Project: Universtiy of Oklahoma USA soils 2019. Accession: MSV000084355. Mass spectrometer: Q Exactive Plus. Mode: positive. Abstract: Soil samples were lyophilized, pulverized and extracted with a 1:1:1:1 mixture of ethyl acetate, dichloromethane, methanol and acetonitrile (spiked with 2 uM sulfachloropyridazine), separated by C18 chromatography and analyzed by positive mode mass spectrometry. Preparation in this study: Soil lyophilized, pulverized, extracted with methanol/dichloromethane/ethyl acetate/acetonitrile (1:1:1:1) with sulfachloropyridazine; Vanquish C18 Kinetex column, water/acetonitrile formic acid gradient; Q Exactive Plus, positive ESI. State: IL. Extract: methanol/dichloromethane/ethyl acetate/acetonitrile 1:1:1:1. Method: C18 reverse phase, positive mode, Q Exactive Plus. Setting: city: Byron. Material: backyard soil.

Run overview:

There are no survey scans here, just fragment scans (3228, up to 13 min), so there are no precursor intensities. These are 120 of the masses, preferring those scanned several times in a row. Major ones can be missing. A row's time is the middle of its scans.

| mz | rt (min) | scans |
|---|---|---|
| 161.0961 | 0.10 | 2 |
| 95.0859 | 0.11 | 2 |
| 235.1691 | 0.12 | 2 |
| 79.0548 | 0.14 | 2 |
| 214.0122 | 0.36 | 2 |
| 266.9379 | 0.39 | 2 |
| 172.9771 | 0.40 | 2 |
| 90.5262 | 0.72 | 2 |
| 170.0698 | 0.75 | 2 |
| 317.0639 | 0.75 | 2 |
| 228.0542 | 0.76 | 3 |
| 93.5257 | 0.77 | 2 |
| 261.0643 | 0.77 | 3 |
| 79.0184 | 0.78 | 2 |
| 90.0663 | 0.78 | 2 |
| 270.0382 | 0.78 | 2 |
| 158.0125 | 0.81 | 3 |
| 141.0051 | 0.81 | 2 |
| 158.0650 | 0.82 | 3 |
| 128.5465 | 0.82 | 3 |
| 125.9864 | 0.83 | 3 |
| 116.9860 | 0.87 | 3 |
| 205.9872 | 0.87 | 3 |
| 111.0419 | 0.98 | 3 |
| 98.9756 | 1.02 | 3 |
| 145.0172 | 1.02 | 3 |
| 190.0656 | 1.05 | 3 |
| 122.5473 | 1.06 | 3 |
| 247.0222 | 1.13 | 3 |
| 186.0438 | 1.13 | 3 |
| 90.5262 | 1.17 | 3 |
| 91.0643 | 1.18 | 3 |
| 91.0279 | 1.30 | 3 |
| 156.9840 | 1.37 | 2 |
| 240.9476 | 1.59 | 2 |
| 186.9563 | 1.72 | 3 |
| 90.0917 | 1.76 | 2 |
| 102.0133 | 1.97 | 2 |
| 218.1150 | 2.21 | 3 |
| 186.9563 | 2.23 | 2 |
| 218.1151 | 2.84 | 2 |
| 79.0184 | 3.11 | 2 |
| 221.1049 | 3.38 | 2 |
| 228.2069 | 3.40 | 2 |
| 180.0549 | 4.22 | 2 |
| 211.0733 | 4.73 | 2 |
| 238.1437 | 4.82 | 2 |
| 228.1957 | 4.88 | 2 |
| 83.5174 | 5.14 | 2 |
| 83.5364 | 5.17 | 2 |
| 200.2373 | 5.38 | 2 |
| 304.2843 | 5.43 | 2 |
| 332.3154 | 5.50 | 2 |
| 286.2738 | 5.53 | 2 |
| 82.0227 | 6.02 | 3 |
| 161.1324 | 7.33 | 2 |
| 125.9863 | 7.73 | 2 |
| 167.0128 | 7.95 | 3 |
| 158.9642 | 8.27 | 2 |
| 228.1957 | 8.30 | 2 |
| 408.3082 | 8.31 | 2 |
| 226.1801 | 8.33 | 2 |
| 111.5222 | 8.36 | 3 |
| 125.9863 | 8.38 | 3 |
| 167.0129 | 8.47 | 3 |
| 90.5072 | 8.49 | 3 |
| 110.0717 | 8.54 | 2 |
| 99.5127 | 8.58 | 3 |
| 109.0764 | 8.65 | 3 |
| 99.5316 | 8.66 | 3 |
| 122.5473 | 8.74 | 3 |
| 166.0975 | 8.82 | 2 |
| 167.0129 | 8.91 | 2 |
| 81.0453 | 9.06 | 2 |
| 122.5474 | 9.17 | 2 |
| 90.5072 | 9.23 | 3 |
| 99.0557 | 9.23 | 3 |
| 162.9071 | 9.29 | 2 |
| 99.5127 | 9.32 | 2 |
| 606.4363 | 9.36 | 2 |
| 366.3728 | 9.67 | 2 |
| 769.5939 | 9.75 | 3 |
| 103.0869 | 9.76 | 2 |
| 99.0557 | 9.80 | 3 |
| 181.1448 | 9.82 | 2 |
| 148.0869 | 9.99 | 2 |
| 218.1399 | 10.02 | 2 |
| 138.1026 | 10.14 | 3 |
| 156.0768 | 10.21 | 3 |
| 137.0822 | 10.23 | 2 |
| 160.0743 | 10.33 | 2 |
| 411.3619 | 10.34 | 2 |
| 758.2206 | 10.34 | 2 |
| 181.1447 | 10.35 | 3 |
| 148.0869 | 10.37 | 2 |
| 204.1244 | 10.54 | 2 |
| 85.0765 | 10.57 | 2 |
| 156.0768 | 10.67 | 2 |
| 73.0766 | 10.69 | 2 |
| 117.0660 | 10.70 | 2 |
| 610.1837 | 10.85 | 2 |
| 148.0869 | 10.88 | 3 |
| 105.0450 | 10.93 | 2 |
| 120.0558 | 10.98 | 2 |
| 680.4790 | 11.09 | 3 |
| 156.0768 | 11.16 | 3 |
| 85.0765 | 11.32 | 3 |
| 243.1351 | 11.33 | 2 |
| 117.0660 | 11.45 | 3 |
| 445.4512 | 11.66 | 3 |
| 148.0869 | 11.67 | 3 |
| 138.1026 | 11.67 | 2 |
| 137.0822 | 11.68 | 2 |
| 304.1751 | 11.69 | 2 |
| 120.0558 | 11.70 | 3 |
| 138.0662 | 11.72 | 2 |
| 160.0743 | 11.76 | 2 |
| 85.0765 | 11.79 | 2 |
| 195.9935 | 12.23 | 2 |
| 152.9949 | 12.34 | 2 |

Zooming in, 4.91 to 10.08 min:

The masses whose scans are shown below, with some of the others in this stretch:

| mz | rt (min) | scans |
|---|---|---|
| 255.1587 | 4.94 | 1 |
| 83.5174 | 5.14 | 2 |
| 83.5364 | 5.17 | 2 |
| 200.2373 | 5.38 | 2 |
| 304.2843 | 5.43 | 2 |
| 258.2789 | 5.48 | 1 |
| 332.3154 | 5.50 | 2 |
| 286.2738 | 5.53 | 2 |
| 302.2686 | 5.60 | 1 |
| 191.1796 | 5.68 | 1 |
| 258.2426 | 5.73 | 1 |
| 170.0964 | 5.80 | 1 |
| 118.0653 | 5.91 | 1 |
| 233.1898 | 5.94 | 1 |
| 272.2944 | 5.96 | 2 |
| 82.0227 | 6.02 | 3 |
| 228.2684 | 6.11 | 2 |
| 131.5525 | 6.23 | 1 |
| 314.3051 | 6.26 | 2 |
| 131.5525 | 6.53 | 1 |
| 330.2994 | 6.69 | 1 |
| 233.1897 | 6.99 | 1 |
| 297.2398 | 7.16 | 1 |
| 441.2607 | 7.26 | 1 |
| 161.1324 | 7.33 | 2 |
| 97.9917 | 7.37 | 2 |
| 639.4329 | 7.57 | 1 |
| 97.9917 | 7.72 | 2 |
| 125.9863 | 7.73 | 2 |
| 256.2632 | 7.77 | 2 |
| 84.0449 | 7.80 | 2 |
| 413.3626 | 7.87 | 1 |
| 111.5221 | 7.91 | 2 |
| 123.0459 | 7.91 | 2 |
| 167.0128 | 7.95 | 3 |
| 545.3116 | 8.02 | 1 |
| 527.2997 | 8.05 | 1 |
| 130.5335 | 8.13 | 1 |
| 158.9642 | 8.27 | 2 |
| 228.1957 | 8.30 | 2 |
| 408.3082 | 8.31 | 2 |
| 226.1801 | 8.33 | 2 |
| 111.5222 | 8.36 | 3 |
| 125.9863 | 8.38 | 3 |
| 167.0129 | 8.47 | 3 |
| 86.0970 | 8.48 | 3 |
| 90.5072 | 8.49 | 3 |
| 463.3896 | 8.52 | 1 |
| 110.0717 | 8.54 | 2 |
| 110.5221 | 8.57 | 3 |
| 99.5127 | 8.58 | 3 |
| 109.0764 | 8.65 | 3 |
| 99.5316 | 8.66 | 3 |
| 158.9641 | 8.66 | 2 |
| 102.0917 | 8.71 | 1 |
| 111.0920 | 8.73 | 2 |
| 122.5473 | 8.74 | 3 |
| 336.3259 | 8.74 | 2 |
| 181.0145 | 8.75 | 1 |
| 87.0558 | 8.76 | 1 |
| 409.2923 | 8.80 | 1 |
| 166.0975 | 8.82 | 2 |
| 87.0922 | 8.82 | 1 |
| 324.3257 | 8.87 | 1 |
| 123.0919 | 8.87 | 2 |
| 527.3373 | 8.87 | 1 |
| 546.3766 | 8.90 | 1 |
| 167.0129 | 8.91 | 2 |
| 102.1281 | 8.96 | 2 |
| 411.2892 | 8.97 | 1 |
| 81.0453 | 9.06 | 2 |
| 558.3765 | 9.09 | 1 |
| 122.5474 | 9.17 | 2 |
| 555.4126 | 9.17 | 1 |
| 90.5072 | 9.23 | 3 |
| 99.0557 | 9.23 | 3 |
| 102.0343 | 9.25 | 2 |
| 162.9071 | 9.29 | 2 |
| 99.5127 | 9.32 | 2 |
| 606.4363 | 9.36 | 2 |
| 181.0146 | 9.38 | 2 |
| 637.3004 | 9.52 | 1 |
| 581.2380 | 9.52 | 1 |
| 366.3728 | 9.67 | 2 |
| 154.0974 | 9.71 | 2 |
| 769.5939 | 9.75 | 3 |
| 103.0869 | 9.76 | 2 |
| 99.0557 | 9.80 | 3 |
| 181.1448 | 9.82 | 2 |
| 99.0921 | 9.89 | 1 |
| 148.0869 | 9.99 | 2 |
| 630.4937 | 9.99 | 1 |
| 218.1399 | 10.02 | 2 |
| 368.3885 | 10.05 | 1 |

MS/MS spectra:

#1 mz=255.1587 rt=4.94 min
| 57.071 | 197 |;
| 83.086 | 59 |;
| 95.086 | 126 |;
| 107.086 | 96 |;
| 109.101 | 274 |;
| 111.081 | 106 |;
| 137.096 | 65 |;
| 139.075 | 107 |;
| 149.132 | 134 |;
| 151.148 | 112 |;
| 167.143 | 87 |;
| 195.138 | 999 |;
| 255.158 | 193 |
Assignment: The ion is C14H23O4+. (p = 0.99).
Peaks:
- 255.158 C14H23O4+ precursor
- 195.138 C12H19O2+ (loss of C2H4O2)
- 167.143 C11H19O+ (loss of C3H4O3)
- 151.148 C11H19+ (loss of C3H4O4)
- 149.132 C11H17+ (loss of C3H6O4)
- 139.075 C8H11O2+ (loss of C6H12O2)
- 137.096 C9H13O+ (loss of C5H10O3)
- 111.081 C7H11O+ (loss of C7H12O3)
- 109.101 C8H13+ (loss of C6H10O4)
- 107.086 C8H11+ (loss of C6H12O4)
- 95.086 C7H11+ (loss of C7H12O4)
- 83.086 C6H11+ (loss of C8H12O4)
- 57.071 C4H9+ (loss of C10H14O4)

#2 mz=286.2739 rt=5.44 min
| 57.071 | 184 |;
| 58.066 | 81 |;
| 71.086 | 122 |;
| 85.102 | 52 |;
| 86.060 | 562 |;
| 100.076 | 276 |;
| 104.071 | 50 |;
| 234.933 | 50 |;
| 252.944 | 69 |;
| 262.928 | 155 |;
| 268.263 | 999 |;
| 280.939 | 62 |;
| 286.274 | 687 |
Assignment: Likely formula C17H35NO2 ([M+H]+, ion C17H36NO2+). (p = 0.88).
Peaks:
- 286.274 C17H36NO2+ precursor
- 268.263 C17H34NO+ (loss of H2O)
- 104.071 C4H10NO2+ (loss of C13H26)
- 100.076 C5H10NO+ (loss of C12H26O)
- 86.060 C4H8NO+
- 85.102 C6H13+
- 71.086 C5H11+
- 58.066 C3H8N+
- 57.071 C4H9+

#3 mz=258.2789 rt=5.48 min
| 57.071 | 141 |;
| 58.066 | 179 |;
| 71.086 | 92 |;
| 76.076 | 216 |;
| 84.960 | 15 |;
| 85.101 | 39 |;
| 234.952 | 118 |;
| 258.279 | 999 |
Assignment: The ion is C16H36NO+. (p = 1.00).
Peaks:
- 258.279 C16H36NO+ precursor
- 85.101 C6H13+ (loss of C10H23NO)
- 76.076 C3H10NO+ (loss of C13H26)
- 71.086 C5H11+ (loss of C11H25NO)
- 58.066 C3H8N+
- 57.071 C4H9+

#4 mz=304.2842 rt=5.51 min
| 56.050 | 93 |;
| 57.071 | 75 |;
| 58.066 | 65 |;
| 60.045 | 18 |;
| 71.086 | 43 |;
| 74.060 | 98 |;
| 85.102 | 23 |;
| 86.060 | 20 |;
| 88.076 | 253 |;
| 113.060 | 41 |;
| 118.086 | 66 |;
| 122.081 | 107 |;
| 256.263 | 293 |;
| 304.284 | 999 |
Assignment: The ion is C17H38NO3+. (p = 0.98). Class: Organonitrogen compounds.
Peaks:
- 304.284 C17H38NO3+ precursor
- 256.263 C16H34NO+ (loss of CH4O2)
- 122.081 C4H12NO3+ (loss of C13H26)
- 118.086 C5H12NO2+ (loss of C12H26O)
- 113.060 C6H9O2+
- 88.076 C4H10NO+
- 86.060 C4H8NO+
- 85.102 C6H13+
- 74.060 C3H8NO+
- 71.086 C5H11+
- 60.045 C2H6NO+
- 58.066 C3H8N+
- 57.071 C4H9+
- 56.050 C3H6N+

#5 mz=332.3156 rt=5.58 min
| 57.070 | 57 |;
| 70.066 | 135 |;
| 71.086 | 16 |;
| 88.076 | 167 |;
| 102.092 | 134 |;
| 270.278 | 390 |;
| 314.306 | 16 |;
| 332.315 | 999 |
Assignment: Likely formula C19H41NO3 ([M+H]+, ion C19H42NO3+). (p = 0.92). Class: Organonitrogen compounds.
Candidates for C19H41NO3 [M+H]+, with the chance of each:
- 0.20 CCCCCCCCCCCCCN(CCO)CCOCCO (in silico)
- 0.80 none of these
Peaks:
- 332.315 C19H42NO3+ precursor
- 314.306 C19H40NO2+ (loss of H2O)
- 270.278 C17H36NO+ (loss of C2H6O2)
- 102.092 C5H12NO+
- 88.076 C4H10NO+
- 71.086 C5H11+
- 70.066 C4H8N+
- 57.070 C4H9+

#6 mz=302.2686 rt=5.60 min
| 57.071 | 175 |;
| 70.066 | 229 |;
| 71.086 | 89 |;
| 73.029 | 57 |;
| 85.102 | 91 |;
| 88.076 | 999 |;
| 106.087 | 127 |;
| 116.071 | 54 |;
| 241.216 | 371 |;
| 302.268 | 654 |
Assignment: Likely formula C17H35NO3 ([M+H]+, ion C17H36NO3+). (p = 0.97). Class: Fatty Acyls.
Candidates for C17H35NO3 [M+H]+, with the chance of each:
- 0.16 N,N-bis(2-hydroxyethyl)tridecanamide, CCCCCCCCCCCCC(=O)N(CCO)CCO
- 0.84 none of these
Peaks:
- 302.268 C17H36NO3+ precursor
- 241.216 C15H29O2+ (loss of C2H7NO)
- 116.071 C5H10NO2+ (loss of C12H26O)
- 106.087 C4H12NO2+ (loss of C13H24O)
- 88.076 C4H10NO+
- 85.102 C6H13+
- 73.029 C3H5O2+
- 71.086 C5H11+
- 70.066 C4H8N+
- 57.071 C4H9+

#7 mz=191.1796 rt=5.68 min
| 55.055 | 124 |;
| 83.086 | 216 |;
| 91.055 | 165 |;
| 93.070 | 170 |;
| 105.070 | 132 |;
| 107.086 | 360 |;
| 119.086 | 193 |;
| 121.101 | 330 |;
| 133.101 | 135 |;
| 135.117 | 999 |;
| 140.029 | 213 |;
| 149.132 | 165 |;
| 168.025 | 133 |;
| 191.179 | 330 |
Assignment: The ion is C14H23+. (p = 1.00).
Peaks:
- 191.179 C14H23+ precursor
- 149.132 C11H17+ (loss of C3H6)
- 135.117 C10H15+ (loss of C4H8)
- 133.101 C10H13+ (loss of C4H10)
- 121.101 C9H13+ (loss of C5H10)
- 119.086 C9H11+ (loss of C5H12)
- 107.086 C8H11+ (loss of C6H12)
- 105.070 C8H9+ (loss of C6H14)
- 93.070 C7H9+ (loss of C7H14)
- 91.055 C7H7+ (loss of C7H16)
- 83.086 C6H11+ (loss of C8H12)
- 55.055 C4H7+ (loss of C10H16)

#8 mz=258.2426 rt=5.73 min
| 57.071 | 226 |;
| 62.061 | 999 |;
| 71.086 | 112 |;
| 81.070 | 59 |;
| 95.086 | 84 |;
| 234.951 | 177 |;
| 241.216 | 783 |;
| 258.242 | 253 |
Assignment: Level 3: NAE 13:0 | C15H31NO2 | [M+H]+. Branching and the place of the chain on the backbone are not determined.
Peaks:
- 258.242 C15H32NO2+ precursor
- 241.216 C15H29O2+ (loss of NH3)
- 95.086 C7H11+
- 81.070 C6H9+
- 71.086 C5H11+ (loss of C10H21NO2)
- 62.061 C2H8NO+ (loss of C13H24O)
- 57.071 C4H9+

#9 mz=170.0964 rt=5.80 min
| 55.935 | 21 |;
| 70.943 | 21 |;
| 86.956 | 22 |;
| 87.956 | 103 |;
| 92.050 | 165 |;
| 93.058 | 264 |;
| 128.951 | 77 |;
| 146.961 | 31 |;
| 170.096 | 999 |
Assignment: The ion is C12H12N+. (p = 1.00). Class: Benzene and substituted derivatives.
Peaks:
- 170.096 C12H12N+ precursor
- 93.058 C6H7N+•
- 92.050 C6H6N+ (loss of C6H6)

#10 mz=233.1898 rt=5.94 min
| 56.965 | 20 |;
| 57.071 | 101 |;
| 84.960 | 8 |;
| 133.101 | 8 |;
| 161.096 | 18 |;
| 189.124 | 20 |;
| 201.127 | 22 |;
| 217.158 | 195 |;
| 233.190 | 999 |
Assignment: Likely formula C16H24O ([M+H]+, ion C16H25O+). (p = 0.91).
Candidates for C16H24O [M+H]+, with the chance of each:
- 0.08 1-(3,5-ditert-butylphenyl)ethanone, CC(=O)c1cc(C(C)(C)C)cc(C(C)(C)C)c1
- 0.08 2,6-ditert-butyl-4-ethenylphenol, C=Cc1cc(C(C)(C)C)c(O)c(C(C)(C)C)c1
- 0.84 none of these
Peaks:
- 233.190 C16H25O+ precursor
- 217.158 C15H21O+ (loss of CH4)
- 161.096 C11H13O+ (loss of C5H12)
- 133.101 C10H13+ (loss of C6H12O)
- 57.071 C4H9+ (loss of C12H16O)

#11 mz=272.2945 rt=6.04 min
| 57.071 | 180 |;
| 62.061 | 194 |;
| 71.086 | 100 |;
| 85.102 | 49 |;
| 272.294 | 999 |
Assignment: Likely formula C17H37NO ([M+H]+, ion C17H38NO+). (p = 0.99).
Candidates for C17H37NO [M+H]+, with the chance of each:
- 0.12 CCCCCCCCCCCCCC(C)NCCO (in silico)
- 0.10 2-pentadecoxyethanamine, CCCCCCCCCCCCCCCOCCN
- 0.78 none of these
Peaks:
- 272.294 C17H38NO+ precursor
- 85.102 C6H13+ (loss of C11H25NO)
- 71.086 C5H11+
- 62.061 C2H8NO+
- 57.071 C4H9+

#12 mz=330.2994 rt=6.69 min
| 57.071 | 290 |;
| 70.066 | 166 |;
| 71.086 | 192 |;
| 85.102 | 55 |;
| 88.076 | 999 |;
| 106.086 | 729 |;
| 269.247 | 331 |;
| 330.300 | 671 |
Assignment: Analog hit: Lauryl diethanolamide | CCCCCCCCCCCC(=O)N(CCO)CCO | [M+H]+ | delta +42.0470 | +C3H6. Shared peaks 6, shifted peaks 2. Formula C19H39NO3, [M+H]+. Reads as C3H6 more (longer chain). The link is tentative.
Peaks:
- 330.300 C19H40NO3+ precursor
- 269.247 C17H33O2+ (loss of C2H7NO)
- 106.086 C4H12NO2+
- 88.076 C4H10NO+
- 85.102 C6H13+
- 71.086 C5H11+
- 70.066 C4H8N+
- 57.071 C4H9+

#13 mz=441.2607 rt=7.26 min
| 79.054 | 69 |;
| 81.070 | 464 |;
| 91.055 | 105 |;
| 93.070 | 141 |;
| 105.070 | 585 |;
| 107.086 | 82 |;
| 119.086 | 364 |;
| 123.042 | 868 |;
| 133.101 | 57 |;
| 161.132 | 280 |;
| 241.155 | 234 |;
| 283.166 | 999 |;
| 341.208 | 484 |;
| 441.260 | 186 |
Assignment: Likely formula C25H38O5 ([M+Na]+, ion C25H38NaO5+). (p = 0.95). Class: Prenol lipids.
Candidates for C25H38O5 [M+Na]+, with the chance of each:
- 0.16 CC=C(C)C(=O)OC1C=C(C)CCC=C(C)CC(OC(=O)C(C)=CC)C1C(C)(C)O
- 0.08 C=C(C)C1CC2(C)C(C)CC(OC(=O)C(C)=CC)CC2C(OC(=O)C(C)=CC)C1O
- 0.76 none of these
Peaks:
- 441.260 C25H38NaO5+ precursor
- 341.208 C20H30NaO3+ (loss of C5H8O2)
- 283.166 C17H24NaO2+ (loss of C8H14O3)
- 161.132 C12H17+
- 133.101 C10H13+
- 123.042 C5H8NaO2+
- 119.086 C9H11+
- 107.086 C8H11+
- 105.070 C8H9+
- 93.070 C7H9+
- 91.055 C7H7+
- 81.070 C6H9+
- 79.054 C6H7+

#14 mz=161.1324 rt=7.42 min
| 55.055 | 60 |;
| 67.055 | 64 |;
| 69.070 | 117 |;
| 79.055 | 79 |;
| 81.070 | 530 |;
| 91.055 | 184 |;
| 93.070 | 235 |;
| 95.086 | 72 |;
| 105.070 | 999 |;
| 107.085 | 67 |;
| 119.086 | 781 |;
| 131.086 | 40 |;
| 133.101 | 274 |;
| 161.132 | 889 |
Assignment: The ion is C12H17+. (p = 0.99).
Peaks:
- 161.132 C12H17+ precursor
- 133.101 C10H13+ (loss of C2H4)
- 131.086 C10H11+ (loss of C2H6)
- 119.086 C9H11+ (loss of C3H6)
- 107.085 C8H11+ (loss of C4H6)
- 105.070 C8H9+ (loss of C4H8)
- 95.086 C7H11+ (loss of C5H6)
- 93.070 C7H9+ (loss of C5H8)
- 91.055 C7H7+ (loss of C5H10)
- 81.070 C6H9+ (loss of C6H8)
- 79.055 C6H7+ (loss of C6H10)
- 69.070 C5H9+ (loss of C7H8)
- 67.055 C5H7+ (loss of C7H10)
- 55.055 C4H7+ (loss of C8H10)

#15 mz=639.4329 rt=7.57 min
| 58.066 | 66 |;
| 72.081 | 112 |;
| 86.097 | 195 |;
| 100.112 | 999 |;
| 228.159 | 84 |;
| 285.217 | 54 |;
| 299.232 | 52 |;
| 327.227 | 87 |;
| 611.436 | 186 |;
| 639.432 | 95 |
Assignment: Likely formula C33H58N4O8 ([M+H]+, ion C33H59N4O8+). (p = 0.98). Class: Peptidomimetics.
Peaks:
- 639.432 C33H59N4O8+ precursor
- 611.436 C32H59N4O7+ (loss of CO)
- 327.227 C17H31N2O4+
- 299.232 C16H31N2O3+
- 285.217 C15H29N2O3+
- 228.159 C12H22NO3+
- 100.112 C6H14N+
- 86.097 C5H12N+
- 72.081 C4H10N+
- 58.066 C3H8N+

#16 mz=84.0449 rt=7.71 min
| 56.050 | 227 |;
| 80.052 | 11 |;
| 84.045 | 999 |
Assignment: The ion is C4H6NO+. (p = 0.95).
Peaks:
- 84.045 C4H6NO+ precursor
- 56.050 C3H6N+ (loss of CO)

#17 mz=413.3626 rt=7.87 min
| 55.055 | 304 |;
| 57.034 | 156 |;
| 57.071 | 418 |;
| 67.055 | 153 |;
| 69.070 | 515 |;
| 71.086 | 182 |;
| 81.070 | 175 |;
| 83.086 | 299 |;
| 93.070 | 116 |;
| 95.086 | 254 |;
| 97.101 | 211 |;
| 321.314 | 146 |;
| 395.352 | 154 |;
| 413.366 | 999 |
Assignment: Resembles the [M+H]+ spectrum of MG 18:1 (m/z 357.2999); the precursor differs by +C4H8. 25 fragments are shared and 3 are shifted. Ion C25H49O4+, neutral C25H48O4. Likely change: C4H8 more (longer chain). The scaffold is a hypothesis.
Peaks:
- 413.366 C25H49O4+ precursor
- 395.352 C25H47O3+ (loss of H2O)
- 321.314 C22H41O+ (loss of C3H8O3)
- 97.101 C7H13+
- 95.086 C7H11+
- 93.070 C7H9+
- 83.086 C6H11+
- 81.070 C6H9+
- 71.086 C5H11+
- 69.070 C5H9+
- 67.055 C5H7+
- 57.071 C4H9+
- 57.034 C3H5O+
- 55.055 C4H7+

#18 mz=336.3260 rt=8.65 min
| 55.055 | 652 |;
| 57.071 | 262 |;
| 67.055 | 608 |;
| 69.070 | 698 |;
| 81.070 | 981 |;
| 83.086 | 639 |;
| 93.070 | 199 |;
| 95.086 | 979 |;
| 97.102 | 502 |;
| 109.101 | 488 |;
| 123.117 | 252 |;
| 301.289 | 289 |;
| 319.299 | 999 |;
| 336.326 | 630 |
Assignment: A weak lead: FA 22:2 amide, C22H41NO, [M+H]+. (p = 0.53).
Peaks:
- 336.326 C22H42NO+ precursor
- 319.299 C22H39O+ (loss of NH3)
- 301.289 C22H37+ (loss of H2O + NH3)
- 123.117 C9H15+
- 109.101 C8H13+
- 97.102 C7H13+
- 95.086 C7H11+
- 93.070 C7H9+
- 83.086 C6H11+
- 81.070 C6H9+
- 69.070 C5H9+
- 67.055 C5H7+
- 57.071 C4H9+
- 55.055 C4H7+

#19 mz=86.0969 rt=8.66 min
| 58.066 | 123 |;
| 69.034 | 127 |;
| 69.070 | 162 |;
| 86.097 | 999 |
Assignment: Likely formula C5H11N ([M+H]+, ion C5H12N+). (p = 0.90).
Candidates for C5H11N [M+H]+, with the chance of each:
- 0.20 Piperidine, C1CCNCC1
- 0.10 3-methylbutan-1-imine, CC(C)CC=N
- 0.04 2-methylbutan-1-imine, CCC(C)C=N
- 0.66 none of these
Peaks:
- 86.097 C5H12N+ precursor
- 69.070 C5H9+ (loss of NH3)
- 58.066 C3H8N+ (loss of C2H4)

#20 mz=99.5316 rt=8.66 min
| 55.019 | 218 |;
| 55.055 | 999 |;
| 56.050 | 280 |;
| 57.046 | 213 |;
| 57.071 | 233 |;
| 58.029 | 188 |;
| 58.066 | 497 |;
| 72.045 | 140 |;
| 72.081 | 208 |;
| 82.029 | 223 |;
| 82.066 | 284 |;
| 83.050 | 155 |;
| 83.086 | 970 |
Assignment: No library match. No formula scored well.

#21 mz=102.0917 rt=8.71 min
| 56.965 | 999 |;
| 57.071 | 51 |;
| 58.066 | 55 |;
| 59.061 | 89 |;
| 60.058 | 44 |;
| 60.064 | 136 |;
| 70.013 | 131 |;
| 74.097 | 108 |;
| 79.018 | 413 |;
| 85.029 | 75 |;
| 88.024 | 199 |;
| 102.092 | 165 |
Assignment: The ion is C5H12NO+. Possibly formed in the source. Much of the strong signal is not assigned to this ion.

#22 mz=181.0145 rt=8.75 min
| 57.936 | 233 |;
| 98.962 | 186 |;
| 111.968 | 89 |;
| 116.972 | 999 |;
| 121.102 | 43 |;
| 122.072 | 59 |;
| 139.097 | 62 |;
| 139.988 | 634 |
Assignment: Likely inorganic or metal-containing ion. (p = 0.80)

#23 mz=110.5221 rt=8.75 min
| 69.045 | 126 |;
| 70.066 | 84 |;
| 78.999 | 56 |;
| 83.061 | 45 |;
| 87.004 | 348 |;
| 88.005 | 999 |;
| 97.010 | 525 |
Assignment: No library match. No formula scored well.

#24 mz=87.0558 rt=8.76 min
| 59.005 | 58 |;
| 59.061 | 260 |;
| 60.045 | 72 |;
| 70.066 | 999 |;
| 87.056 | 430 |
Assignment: The ion is C3H7N2O+. A better scan would help confirm this.

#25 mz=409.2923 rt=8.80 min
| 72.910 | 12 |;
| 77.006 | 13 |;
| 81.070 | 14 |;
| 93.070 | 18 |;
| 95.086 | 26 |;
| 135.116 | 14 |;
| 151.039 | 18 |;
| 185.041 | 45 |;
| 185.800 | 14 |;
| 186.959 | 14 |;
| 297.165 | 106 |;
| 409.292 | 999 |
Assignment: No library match. No formula scored well. By mass alone: 95.086 C7H11+, 93.070 C7H9+, 81.070 C6H9+.

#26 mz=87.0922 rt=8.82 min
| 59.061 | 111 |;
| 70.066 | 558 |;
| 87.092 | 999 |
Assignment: Likely formula C4H10N2 ([M+H]+, ion C4H11N2+). (p = 0.86).
Peaks:
- 87.092 C4H11N2+ precursor
- 70.066 C4H8N+ (loss of NH3)
- 59.061 C2H7N2+ (loss of C2H4)

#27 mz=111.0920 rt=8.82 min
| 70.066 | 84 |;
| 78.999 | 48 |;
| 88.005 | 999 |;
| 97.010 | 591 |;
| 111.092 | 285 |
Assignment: The ion is C6H11N2+. A better scan would help confirm this. Much of the strong signal is not assigned to this ion.

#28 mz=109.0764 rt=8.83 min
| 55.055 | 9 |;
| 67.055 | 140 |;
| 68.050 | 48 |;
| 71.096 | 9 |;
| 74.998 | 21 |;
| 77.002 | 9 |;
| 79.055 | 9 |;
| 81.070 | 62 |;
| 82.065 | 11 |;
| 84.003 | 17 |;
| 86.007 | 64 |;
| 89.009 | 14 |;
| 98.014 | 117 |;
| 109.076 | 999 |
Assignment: The ion is C6H9N2+.

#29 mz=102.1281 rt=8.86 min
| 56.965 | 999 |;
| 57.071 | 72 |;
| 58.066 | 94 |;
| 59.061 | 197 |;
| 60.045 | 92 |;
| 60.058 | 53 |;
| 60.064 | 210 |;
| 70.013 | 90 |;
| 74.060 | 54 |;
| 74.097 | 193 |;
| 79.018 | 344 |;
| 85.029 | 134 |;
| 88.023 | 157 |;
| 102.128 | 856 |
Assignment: Best ion formula, uncertain: C6H16N+. Much of the strong signal is not assigned to this ion.

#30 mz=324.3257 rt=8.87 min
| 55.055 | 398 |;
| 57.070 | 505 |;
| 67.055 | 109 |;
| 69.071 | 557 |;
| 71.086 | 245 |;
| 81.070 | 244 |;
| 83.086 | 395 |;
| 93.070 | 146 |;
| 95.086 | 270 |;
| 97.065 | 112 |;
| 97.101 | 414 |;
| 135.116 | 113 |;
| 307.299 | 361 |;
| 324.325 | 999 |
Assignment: Likely the lipid FA 21:1 amide (C21H41NO, [M+H]+). (p = 0.73).
Peaks:
- 324.325 C21H42NO+ precursor
- 307.299 C21H39O+ (loss of NH3)
- 135.116 C10H15+
- 97.101 C7H13+
- 97.065 C6H9O+
- 95.086 C7H11+
- 93.070 C7H9+
- 83.086 C6H11+
- 81.070 C6H9+
- 71.086 C5H11+
- 69.071 C5H9+
- 67.055 C5H7+
- 57.070 C4H9+
- 55.055 C4H7+

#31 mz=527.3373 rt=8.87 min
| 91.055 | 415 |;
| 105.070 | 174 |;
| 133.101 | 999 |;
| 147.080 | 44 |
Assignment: Best ion formula, uncertain: C32H47O6+. (p = 0.78).
Peaks:
- 147.080 C10H11O+
- 133.101 C10H13+
- 105.070 C8H9+
- 91.055 C7H7+

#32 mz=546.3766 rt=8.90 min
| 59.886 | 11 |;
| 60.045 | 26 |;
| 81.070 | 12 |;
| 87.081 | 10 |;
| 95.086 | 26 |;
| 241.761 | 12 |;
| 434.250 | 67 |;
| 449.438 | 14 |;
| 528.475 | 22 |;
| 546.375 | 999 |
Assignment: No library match. No formula scored well. By mass alone: 95.086 C7H11+, 87.081 C5H11O+, 81.070 C6H9+, 60.045 C2H6NO+.

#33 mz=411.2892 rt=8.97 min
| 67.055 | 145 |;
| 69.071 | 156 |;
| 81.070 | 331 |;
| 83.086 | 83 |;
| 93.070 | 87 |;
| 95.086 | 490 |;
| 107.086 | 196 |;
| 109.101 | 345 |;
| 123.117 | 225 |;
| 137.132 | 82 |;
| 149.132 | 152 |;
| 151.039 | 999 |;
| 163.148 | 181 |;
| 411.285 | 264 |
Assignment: Likely formula C27H38O3 ([M+H]+, ion C27H39O3+). (p = 0.82). Class: Prenol lipids.
Peaks:
- 411.285 C27H39O3+ precursor
- 163.148 C12H19+
- 151.039 C8H7O3+
- 149.132 C11H17+
- 137.132 C10H17+
- 123.117 C9H15+
- 109.101 C8H13+
- 107.086 C8H11+
- 95.086 C7H11+
- 93.070 C7H9+
- 83.086 C6H11+
- 81.070 C6H9+
- 69.071 C5H9+
- 67.055 C5H7+

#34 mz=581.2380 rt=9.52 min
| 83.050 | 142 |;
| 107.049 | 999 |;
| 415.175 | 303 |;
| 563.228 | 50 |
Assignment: Best ion formula, uncertain: C32H37O10+. (p = 0.88).
Peaks:
- 563.228 C32H35O9+ (loss of H2O)
- 415.175 C23H27O7+ (loss of C9H10O3)
- 107.049 C7H7O+
- 83.050 C5H7O+

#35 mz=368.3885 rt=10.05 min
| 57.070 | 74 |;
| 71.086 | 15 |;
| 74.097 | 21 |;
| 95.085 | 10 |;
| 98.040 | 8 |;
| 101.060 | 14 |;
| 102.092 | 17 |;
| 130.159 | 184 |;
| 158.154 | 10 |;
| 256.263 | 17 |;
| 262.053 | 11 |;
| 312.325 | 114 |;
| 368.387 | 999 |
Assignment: Likely formula C24H49NO ([M+H]+, ion C24H50NO+). (p = 0.98). Class: Fatty Acyls.
Candidates for C24H49NO [M+H]+, with the chance of each:
- 0.50 N,N-dibutylhexadecanamide, CCCCCCCCCCCCCCCC(=O)N(CCCC)CCCC
- 0.50 none of these
Peaks:
- 368.387 C24H50NO+ precursor
- 312.325 C20H42NO+ (loss of C4H8)
- 256.263 C16H34NO+ (loss of C8H16)
- 158.154 C9H20NO+
- 130.159 C8H20N+
- 102.092 C5H12NO+
- 95.085 C7H11+
- 74.097 C4H12N+
- 71.086 C5H11+
- 57.070 C4H9+

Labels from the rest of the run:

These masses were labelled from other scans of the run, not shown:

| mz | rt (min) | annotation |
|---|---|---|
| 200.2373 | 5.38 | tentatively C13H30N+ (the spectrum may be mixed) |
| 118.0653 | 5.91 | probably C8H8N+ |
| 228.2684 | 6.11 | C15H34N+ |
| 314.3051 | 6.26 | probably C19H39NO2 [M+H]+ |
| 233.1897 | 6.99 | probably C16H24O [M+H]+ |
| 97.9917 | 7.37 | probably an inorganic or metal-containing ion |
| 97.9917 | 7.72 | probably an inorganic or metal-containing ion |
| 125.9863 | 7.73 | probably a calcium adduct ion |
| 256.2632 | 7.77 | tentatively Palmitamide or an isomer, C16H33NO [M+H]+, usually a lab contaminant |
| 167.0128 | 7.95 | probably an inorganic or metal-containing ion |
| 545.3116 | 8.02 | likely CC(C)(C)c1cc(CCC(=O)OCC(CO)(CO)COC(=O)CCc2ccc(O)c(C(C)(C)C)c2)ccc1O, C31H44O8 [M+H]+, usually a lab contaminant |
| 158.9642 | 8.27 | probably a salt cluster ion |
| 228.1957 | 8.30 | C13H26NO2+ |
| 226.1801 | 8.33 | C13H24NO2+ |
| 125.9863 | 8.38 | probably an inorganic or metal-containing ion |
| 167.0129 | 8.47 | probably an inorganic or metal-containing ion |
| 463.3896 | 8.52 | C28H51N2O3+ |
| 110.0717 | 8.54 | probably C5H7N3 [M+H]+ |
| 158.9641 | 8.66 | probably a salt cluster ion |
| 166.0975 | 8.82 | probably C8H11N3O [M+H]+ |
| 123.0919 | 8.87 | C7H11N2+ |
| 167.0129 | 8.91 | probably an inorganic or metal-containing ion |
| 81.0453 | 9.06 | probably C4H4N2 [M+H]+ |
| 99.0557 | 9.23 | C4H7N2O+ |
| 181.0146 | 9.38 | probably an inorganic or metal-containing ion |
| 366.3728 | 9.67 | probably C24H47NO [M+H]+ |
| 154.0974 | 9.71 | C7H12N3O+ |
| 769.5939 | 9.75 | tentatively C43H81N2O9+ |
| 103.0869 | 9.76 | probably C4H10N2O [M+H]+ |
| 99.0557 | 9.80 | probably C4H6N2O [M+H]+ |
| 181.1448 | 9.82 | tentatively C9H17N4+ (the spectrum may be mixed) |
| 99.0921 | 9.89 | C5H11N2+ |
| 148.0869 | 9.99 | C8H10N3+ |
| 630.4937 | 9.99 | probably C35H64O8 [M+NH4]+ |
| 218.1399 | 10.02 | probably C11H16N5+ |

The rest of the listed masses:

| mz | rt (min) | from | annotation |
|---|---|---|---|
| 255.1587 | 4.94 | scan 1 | C14H23O4+ |
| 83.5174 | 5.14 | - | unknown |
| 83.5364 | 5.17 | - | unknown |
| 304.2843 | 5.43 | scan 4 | C17H38NO3+ |
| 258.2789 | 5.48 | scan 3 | C16H36NO+ |
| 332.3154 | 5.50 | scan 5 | probably C19H41NO3 [M+H]+ |
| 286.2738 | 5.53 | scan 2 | probably C17H35NO2 [M+H]+ |
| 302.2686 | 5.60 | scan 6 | probably C17H35NO3 [M+H]+ |
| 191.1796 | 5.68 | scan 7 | C14H23+ |
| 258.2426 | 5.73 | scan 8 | NAE 13:0, C15H31NO2 [M+H]+ |
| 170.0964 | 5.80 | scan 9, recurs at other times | C12H12N+ (perhaps background, or a peak's tail) |
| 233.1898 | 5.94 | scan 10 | probably C16H24O [M+H]+ |
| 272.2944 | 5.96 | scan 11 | probably C17H37NO [M+H]+ |
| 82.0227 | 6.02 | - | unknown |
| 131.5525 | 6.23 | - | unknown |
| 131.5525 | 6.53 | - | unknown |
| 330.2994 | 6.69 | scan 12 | probably C19H39NO3 [M+H]+ |
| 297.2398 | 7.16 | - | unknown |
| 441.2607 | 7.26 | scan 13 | probably C25H38O5 [M+Na]+ |
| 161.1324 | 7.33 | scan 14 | C12H17+ |
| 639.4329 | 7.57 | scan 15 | probably C33H58N4O8 [M+H]+ |
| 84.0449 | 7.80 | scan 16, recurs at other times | C4H6NO+ (perhaps background, or a peak's tail) |
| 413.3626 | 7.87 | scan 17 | probably C25H48O4 [M+H]+ |
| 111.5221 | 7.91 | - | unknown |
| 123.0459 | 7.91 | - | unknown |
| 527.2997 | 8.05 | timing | probably [M+H-H2O]+ of the molecule that gives 545.3116 (C31H44O8), usually a lab contaminant |
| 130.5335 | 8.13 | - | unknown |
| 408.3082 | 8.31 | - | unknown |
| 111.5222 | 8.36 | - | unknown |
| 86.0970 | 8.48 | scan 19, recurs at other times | probably C5H11N [M+H]+ (perhaps background, or a peak's tail) |
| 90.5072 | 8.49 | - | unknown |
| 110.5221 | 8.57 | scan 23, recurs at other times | unknown (perhaps background, or a peak's tail) |
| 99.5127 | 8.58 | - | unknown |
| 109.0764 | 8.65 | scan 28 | probably C6H9N2+ |
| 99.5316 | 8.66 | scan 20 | unknown |
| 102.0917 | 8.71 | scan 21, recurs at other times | probably C5H12NO+ (the spectrum may be mixed) (perhaps background, or a peak's tail) |
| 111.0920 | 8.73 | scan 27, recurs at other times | probably C6H11N2+ (the spectrum may be mixed) (perhaps background, or a peak's tail) |
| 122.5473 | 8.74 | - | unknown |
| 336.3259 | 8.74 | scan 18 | tentatively FA 22:2 amide, C22H41NO [M+H]+, usually a lab contaminant |
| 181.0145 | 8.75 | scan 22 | probably an inorganic or metal-containing ion |
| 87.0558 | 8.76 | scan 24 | probably C3H7N2O+ |
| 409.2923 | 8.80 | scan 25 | unknown |
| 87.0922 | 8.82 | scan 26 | probably C4H10N2 [M+H]+ |
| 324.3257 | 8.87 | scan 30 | likely FA 21:1 amide, C21H41NO [M+H]+ |
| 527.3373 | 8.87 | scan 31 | tentatively C32H47O6+ |
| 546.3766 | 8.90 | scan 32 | unknown |
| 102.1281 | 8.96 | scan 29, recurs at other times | tentatively C6H16N+ (the spectrum may be mixed) (perhaps background, or a peak's tail) |
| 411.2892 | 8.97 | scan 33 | probably C27H38O3 [M+H]+ |
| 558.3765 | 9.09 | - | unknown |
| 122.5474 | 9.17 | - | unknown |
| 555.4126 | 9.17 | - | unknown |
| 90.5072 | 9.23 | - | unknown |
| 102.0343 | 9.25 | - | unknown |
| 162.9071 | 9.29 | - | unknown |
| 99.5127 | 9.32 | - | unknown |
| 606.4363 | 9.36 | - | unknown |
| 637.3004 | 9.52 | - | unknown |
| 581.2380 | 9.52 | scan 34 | tentatively C32H37O10+ |
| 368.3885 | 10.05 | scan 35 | probably C24H49NO [M+H]+ |

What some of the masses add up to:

- At 8.02 min, 2 masses probably come from one molecule, likely CC(C)(C)c1cc(CCC(=O)OCC(CO)(CO)COC(=O)CCc2ccc(O)c(C(C)(C)C)c2)ccc1O (C31H44O8), usually a lab contaminant: 545.3116 [M+H]+ and 527.2997 [M+H-H2O]+.